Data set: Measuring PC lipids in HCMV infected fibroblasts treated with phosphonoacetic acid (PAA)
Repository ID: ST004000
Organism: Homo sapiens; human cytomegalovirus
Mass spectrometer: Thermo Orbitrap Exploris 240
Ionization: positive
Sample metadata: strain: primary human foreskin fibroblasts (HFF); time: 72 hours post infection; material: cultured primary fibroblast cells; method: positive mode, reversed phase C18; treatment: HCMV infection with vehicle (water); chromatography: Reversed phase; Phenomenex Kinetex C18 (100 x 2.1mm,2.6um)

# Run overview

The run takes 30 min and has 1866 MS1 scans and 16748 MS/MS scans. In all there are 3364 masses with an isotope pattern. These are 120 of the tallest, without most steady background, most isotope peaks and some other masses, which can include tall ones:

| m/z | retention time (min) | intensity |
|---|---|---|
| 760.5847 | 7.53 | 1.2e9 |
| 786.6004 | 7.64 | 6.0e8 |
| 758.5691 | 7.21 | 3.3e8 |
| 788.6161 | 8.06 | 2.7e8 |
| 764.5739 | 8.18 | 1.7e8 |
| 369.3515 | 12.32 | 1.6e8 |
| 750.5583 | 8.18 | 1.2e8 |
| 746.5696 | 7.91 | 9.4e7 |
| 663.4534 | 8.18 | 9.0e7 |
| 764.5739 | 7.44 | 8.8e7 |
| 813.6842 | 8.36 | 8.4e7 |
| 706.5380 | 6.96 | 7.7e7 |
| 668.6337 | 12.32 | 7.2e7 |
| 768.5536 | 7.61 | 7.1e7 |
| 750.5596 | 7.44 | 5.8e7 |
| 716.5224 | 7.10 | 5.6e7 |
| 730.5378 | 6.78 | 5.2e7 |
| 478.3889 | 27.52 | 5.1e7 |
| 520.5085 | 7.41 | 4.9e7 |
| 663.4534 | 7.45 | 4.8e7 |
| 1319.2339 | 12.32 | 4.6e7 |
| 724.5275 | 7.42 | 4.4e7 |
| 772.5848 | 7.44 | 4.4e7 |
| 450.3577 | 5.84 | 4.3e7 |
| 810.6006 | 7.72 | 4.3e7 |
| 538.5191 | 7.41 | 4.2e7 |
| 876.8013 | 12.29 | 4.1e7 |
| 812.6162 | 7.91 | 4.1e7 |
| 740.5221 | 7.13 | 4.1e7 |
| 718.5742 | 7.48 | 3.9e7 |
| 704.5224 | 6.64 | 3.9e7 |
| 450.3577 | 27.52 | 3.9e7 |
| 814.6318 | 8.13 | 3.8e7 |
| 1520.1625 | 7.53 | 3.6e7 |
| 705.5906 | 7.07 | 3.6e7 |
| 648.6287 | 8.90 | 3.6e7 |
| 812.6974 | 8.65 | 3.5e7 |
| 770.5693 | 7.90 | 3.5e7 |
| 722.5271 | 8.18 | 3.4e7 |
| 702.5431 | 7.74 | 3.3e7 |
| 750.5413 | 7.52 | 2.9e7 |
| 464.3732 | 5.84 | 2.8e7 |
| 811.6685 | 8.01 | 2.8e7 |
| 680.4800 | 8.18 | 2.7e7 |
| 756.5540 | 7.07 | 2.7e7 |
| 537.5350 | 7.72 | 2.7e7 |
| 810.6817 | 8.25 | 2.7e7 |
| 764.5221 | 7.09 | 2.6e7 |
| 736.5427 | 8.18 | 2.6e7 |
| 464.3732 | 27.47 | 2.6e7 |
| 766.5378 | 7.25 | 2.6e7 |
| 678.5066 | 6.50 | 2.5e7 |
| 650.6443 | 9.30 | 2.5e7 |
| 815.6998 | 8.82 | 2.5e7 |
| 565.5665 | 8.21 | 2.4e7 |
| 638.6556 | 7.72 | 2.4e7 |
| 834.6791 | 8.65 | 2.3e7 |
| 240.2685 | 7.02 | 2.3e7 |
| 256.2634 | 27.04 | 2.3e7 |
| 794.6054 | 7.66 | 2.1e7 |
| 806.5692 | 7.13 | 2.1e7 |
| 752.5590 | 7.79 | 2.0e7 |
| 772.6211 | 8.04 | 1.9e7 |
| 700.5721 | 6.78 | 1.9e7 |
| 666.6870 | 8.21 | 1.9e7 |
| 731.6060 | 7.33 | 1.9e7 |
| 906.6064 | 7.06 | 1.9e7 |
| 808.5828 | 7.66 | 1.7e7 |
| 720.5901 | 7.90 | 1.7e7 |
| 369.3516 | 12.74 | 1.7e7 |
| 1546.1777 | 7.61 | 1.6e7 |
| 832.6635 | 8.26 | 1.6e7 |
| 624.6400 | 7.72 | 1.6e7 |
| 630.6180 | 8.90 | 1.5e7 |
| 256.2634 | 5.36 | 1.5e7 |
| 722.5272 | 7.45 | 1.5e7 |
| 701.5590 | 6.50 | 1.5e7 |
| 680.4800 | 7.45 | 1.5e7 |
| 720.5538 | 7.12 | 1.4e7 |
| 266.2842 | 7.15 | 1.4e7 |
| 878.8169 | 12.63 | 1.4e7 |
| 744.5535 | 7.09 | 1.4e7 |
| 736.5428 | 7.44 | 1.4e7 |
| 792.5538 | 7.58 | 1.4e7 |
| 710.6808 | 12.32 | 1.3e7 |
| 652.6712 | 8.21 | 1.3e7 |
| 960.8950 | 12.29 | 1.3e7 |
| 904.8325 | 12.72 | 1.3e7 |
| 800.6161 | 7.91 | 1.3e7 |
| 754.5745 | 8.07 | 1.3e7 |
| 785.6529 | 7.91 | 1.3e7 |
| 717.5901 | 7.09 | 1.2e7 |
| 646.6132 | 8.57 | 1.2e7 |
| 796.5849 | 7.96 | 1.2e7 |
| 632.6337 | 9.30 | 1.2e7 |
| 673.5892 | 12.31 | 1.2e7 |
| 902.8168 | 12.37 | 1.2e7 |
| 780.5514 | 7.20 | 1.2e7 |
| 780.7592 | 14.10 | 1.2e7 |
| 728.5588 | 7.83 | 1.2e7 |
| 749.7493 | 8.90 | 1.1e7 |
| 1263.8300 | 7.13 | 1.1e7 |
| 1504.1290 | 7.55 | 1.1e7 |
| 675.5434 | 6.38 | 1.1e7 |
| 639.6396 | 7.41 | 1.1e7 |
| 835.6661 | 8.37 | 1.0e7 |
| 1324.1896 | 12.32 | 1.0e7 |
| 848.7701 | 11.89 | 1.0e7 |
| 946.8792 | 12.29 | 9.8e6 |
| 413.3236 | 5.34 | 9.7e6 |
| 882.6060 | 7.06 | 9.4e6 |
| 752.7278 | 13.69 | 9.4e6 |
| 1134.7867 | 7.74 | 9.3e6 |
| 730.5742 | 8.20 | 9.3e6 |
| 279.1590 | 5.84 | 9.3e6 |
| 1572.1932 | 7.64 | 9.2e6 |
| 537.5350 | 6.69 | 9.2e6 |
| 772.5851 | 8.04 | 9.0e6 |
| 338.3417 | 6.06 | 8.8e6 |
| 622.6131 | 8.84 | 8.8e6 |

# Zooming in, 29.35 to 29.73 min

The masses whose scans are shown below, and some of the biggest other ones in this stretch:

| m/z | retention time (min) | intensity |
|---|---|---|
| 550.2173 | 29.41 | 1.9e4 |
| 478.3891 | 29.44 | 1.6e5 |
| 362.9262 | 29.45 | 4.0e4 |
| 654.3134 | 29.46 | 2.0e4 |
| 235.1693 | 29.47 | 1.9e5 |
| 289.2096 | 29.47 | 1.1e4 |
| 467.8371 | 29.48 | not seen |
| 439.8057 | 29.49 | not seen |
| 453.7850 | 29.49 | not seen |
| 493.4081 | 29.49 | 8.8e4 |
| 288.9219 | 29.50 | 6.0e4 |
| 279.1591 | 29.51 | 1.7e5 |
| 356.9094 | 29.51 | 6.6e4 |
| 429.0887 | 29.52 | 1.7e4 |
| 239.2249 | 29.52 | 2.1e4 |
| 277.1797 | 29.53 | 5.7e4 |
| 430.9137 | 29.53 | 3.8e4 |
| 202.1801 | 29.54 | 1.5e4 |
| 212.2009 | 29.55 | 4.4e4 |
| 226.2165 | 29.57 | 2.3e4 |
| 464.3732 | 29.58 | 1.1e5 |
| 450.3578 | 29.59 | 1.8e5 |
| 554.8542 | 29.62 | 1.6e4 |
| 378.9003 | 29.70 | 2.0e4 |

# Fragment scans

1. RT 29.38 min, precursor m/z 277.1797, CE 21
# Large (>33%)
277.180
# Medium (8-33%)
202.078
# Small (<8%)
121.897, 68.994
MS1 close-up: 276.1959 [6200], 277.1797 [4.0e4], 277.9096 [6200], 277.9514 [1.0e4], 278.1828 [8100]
Ion formula probably C17H25O3+. A better scan would help confirm this.

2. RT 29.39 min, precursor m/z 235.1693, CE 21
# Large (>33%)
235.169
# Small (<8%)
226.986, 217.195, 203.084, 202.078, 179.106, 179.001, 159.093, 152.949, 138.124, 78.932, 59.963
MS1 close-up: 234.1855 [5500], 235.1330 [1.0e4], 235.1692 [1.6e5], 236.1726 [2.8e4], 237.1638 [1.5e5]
Ion formula probably C15H23O2+.

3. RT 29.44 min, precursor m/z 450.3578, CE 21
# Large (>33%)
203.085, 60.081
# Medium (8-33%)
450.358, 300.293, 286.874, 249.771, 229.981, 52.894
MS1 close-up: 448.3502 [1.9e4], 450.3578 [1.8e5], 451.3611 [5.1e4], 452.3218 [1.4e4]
Ion formula probably C27H48NO4+.
Peaks: 450.358 precursor; 60.081 C3H10N+
Structure candidates for C27H47NO4 [M+H]+, most likely first: 12% CCCNC(=O)CCC(C)C1CCC2C3C(O)C(O)C4CC(O)CCC4(C)C3CCC12C; 88% something else

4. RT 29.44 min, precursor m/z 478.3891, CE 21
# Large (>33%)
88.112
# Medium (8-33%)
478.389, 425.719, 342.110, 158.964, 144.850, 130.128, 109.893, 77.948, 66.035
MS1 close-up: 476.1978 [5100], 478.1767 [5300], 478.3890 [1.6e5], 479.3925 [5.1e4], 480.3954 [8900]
Ion formula probably C29H52NO4+. Some main peaks are unassigned, so the spectrum may be mixed.

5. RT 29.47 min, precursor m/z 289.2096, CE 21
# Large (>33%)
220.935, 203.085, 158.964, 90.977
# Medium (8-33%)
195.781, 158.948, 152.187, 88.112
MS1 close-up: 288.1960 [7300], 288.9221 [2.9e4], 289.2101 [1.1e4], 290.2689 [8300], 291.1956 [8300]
Likely inorganic or metal-containing ion. A better scan would help confirm this. The spectrum may be mixed.

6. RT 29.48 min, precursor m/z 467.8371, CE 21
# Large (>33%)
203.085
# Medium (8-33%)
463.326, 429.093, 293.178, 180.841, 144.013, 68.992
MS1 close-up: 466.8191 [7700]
Likely inorganic or metal-containing ion. A better scan would help confirm this.

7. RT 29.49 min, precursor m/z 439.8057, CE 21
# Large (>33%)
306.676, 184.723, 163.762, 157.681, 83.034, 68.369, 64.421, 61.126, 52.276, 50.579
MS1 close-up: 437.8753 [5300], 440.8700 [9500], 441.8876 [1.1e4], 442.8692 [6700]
Likely inorganic or metal-containing ion. A better scan would help confirm this.

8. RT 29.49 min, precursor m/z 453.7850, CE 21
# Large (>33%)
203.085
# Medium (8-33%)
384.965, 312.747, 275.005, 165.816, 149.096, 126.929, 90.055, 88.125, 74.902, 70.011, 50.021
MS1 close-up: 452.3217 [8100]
Likely inorganic or metal-containing ion. A better scan would help confirm this.

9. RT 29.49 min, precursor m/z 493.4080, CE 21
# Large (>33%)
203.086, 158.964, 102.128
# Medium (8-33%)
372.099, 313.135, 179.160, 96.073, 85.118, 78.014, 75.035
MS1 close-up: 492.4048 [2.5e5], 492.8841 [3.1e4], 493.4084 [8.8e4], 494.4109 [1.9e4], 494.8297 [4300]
Ion formula probably C30H54NO4+. What was isolated is the M+1 isotope of that ion.

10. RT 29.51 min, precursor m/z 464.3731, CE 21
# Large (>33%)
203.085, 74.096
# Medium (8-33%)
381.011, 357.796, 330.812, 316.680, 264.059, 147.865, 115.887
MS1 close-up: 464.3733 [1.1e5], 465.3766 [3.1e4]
Ion formula probably C28H50NO4+.

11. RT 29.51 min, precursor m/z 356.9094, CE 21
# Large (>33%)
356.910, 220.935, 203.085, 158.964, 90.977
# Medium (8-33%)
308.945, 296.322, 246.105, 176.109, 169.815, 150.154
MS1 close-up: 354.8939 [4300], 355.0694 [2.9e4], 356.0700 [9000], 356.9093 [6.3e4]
Likely inorganic or metal-containing ion.

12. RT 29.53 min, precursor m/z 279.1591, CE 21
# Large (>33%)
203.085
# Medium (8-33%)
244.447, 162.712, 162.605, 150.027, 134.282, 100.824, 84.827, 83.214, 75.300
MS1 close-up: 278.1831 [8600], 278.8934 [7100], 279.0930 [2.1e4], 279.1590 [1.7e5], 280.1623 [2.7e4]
Ion formula C16H23O4+; adduct and structure open. A better scan would help confirm this. Some main peaks are unassigned, so the spectrum may be mixed.

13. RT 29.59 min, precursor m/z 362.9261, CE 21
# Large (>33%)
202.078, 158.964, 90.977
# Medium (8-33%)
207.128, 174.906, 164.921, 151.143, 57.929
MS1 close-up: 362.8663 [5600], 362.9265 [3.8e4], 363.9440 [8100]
Likely salt cluster ion.

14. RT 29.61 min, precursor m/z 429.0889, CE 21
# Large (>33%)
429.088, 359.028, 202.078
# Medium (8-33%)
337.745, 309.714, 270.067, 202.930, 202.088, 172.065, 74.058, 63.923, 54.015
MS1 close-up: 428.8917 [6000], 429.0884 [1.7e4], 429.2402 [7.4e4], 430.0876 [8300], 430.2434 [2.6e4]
Likely siloxane background ion. A better scan would help confirm this. The spectrum may be mixed.

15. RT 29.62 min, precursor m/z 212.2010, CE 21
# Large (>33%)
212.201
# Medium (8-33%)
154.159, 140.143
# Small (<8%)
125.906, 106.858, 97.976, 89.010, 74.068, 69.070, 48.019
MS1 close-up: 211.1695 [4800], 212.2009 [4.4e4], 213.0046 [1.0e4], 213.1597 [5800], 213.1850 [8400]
Ion formula probably C13H26NO+.
Peaks: 212.201 precursor; 154.159 C10H20N+ loss of C3H6O; 140.143 C9H18N+ loss of C4H8O; 69.070 C5H9+

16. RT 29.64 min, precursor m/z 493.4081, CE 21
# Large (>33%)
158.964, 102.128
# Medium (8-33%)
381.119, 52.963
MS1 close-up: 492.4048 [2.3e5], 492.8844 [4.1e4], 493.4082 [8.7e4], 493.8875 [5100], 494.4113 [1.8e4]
Ion formula probably C30H54NO4+. What was isolated is the M+1 isotope of that ion.

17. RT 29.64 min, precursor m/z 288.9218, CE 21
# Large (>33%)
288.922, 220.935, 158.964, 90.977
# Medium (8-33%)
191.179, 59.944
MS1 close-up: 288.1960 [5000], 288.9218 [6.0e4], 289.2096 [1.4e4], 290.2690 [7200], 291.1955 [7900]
Likely inorganic or metal-containing ion. A better scan would help confirm this.

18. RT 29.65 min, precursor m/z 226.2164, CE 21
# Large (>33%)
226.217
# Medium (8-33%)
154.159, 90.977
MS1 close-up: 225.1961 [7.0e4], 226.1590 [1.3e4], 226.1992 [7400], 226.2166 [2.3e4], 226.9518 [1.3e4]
Ion formula probably C14H28NO+. The spectrum may be mixed.

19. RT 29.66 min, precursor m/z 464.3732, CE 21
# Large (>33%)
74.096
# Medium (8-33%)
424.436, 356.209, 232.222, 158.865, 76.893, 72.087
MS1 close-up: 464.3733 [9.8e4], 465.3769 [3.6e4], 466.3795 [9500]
Ion formula probably C28H50NO4+.
Peaks: 74.096 C4H12N+

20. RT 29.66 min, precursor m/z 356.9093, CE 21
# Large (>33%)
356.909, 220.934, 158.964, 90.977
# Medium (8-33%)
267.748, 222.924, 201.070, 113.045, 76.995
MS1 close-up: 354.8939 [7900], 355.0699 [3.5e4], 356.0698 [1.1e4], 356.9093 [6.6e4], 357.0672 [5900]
Likely inorganic or metal-containing ion.

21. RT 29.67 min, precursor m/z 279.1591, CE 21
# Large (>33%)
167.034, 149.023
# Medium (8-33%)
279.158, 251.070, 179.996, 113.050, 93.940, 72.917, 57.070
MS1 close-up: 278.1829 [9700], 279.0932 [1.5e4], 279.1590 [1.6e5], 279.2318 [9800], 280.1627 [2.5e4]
[M+H]+ of C16H22O4; best candidate, uncertain: MEHP, CCCCC(CC)COC(=O)c1ccccc1C(=O)O. Class: Benzene and substituted derivatives.
Peaks: 279.158 precursor; 167.034 C8H7O4+; 149.023 C8H5O3+; 57.070 C4H9+
Structure candidates for C16H22O4 [M+H]+, most likely first: 64% MEHP, CCCCC(CC)COC(=O)c1ccccc1C(=O)O; 4% Octyl hydrogen phthalate, CCCCCCCCOC(=O)c1ccccc1C(=O)O; 32% something else

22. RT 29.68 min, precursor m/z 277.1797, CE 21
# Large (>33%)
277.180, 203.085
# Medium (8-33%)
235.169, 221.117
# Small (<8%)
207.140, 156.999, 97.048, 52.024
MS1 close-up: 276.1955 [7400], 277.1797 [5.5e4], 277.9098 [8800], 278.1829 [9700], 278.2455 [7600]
Ion formula probably C17H25O3+.

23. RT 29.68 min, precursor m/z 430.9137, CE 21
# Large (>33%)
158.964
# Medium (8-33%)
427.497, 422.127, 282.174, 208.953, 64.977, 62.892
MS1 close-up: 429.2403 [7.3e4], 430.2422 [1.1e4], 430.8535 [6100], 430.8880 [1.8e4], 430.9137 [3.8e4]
Likely salt cluster ion.

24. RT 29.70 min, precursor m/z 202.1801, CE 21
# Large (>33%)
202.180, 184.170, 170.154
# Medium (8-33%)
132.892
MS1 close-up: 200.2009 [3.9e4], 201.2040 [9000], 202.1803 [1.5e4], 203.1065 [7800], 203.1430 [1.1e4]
Likely formula C11H23NO2 ([M+H]+, ion C11H24NO2+).
Peaks: 202.180 precursor; 184.170 C11H22NO+ loss of H2O; 170.154 C10H20NO+ loss of CH4O

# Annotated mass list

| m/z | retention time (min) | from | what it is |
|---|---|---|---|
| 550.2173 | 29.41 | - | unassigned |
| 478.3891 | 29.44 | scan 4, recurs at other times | tentatively C29H52NO4+ (the spectrum may be mixed) (perhaps background, or a peak's tail) |
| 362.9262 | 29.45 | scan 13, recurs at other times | probably a salt cluster ion (perhaps background, or a peak's tail) |
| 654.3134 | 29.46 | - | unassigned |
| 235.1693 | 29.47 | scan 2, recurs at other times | tentatively C15H23O2+ (perhaps background, or a peak's tail) |
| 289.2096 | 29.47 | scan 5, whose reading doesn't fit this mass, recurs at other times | unassigned (perhaps background, or a peak's tail) |
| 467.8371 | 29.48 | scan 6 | probably an inorganic or metal-containing ion (not in the survey scan, so doubtful) |
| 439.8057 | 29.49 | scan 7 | probably an inorganic or metal-containing ion (not in the survey scan, so doubtful) |
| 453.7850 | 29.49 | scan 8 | probably an inorganic or metal-containing ion (not in the survey scan, so doubtful) |
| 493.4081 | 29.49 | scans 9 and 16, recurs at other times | perhaps an isotope peak of C30H54NO4+ (perhaps background, or a peak's tail) |
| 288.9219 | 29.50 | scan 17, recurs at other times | probably an inorganic or metal-containing ion (perhaps background, or a peak's tail) |
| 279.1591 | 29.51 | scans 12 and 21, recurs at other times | tentatively MEHP, C16H22O4 [M+H]+, usually a lab contaminant (perhaps background, or a peak's tail) |
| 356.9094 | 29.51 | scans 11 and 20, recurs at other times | probably an inorganic or metal-containing ion (perhaps background, or a peak's tail) |
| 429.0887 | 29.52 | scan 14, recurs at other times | probably a siloxane background ion (perhaps background, or a peak's tail) |
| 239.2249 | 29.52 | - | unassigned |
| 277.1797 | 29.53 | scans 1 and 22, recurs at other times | tentatively C17H25O3+ (perhaps background, or a peak's tail) |
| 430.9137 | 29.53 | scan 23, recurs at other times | probably a salt cluster ion (perhaps background, or a peak's tail) |
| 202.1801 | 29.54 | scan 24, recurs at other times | probably C11H23NO2 [M+H]+ (perhaps background, or a peak's tail) |
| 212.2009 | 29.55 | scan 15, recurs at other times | tentatively C13H26NO+ (perhaps background, or a peak's tail) |
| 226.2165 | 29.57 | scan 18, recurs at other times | tentatively C14H28NO+ (the spectrum may be mixed) (perhaps background, or a peak's tail) |
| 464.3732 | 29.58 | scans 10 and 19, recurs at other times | tentatively C28H50NO4+ (perhaps background, or a peak's tail) |
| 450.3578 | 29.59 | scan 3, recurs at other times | tentatively C27H48NO4+ (perhaps background, or a peak's tail) |
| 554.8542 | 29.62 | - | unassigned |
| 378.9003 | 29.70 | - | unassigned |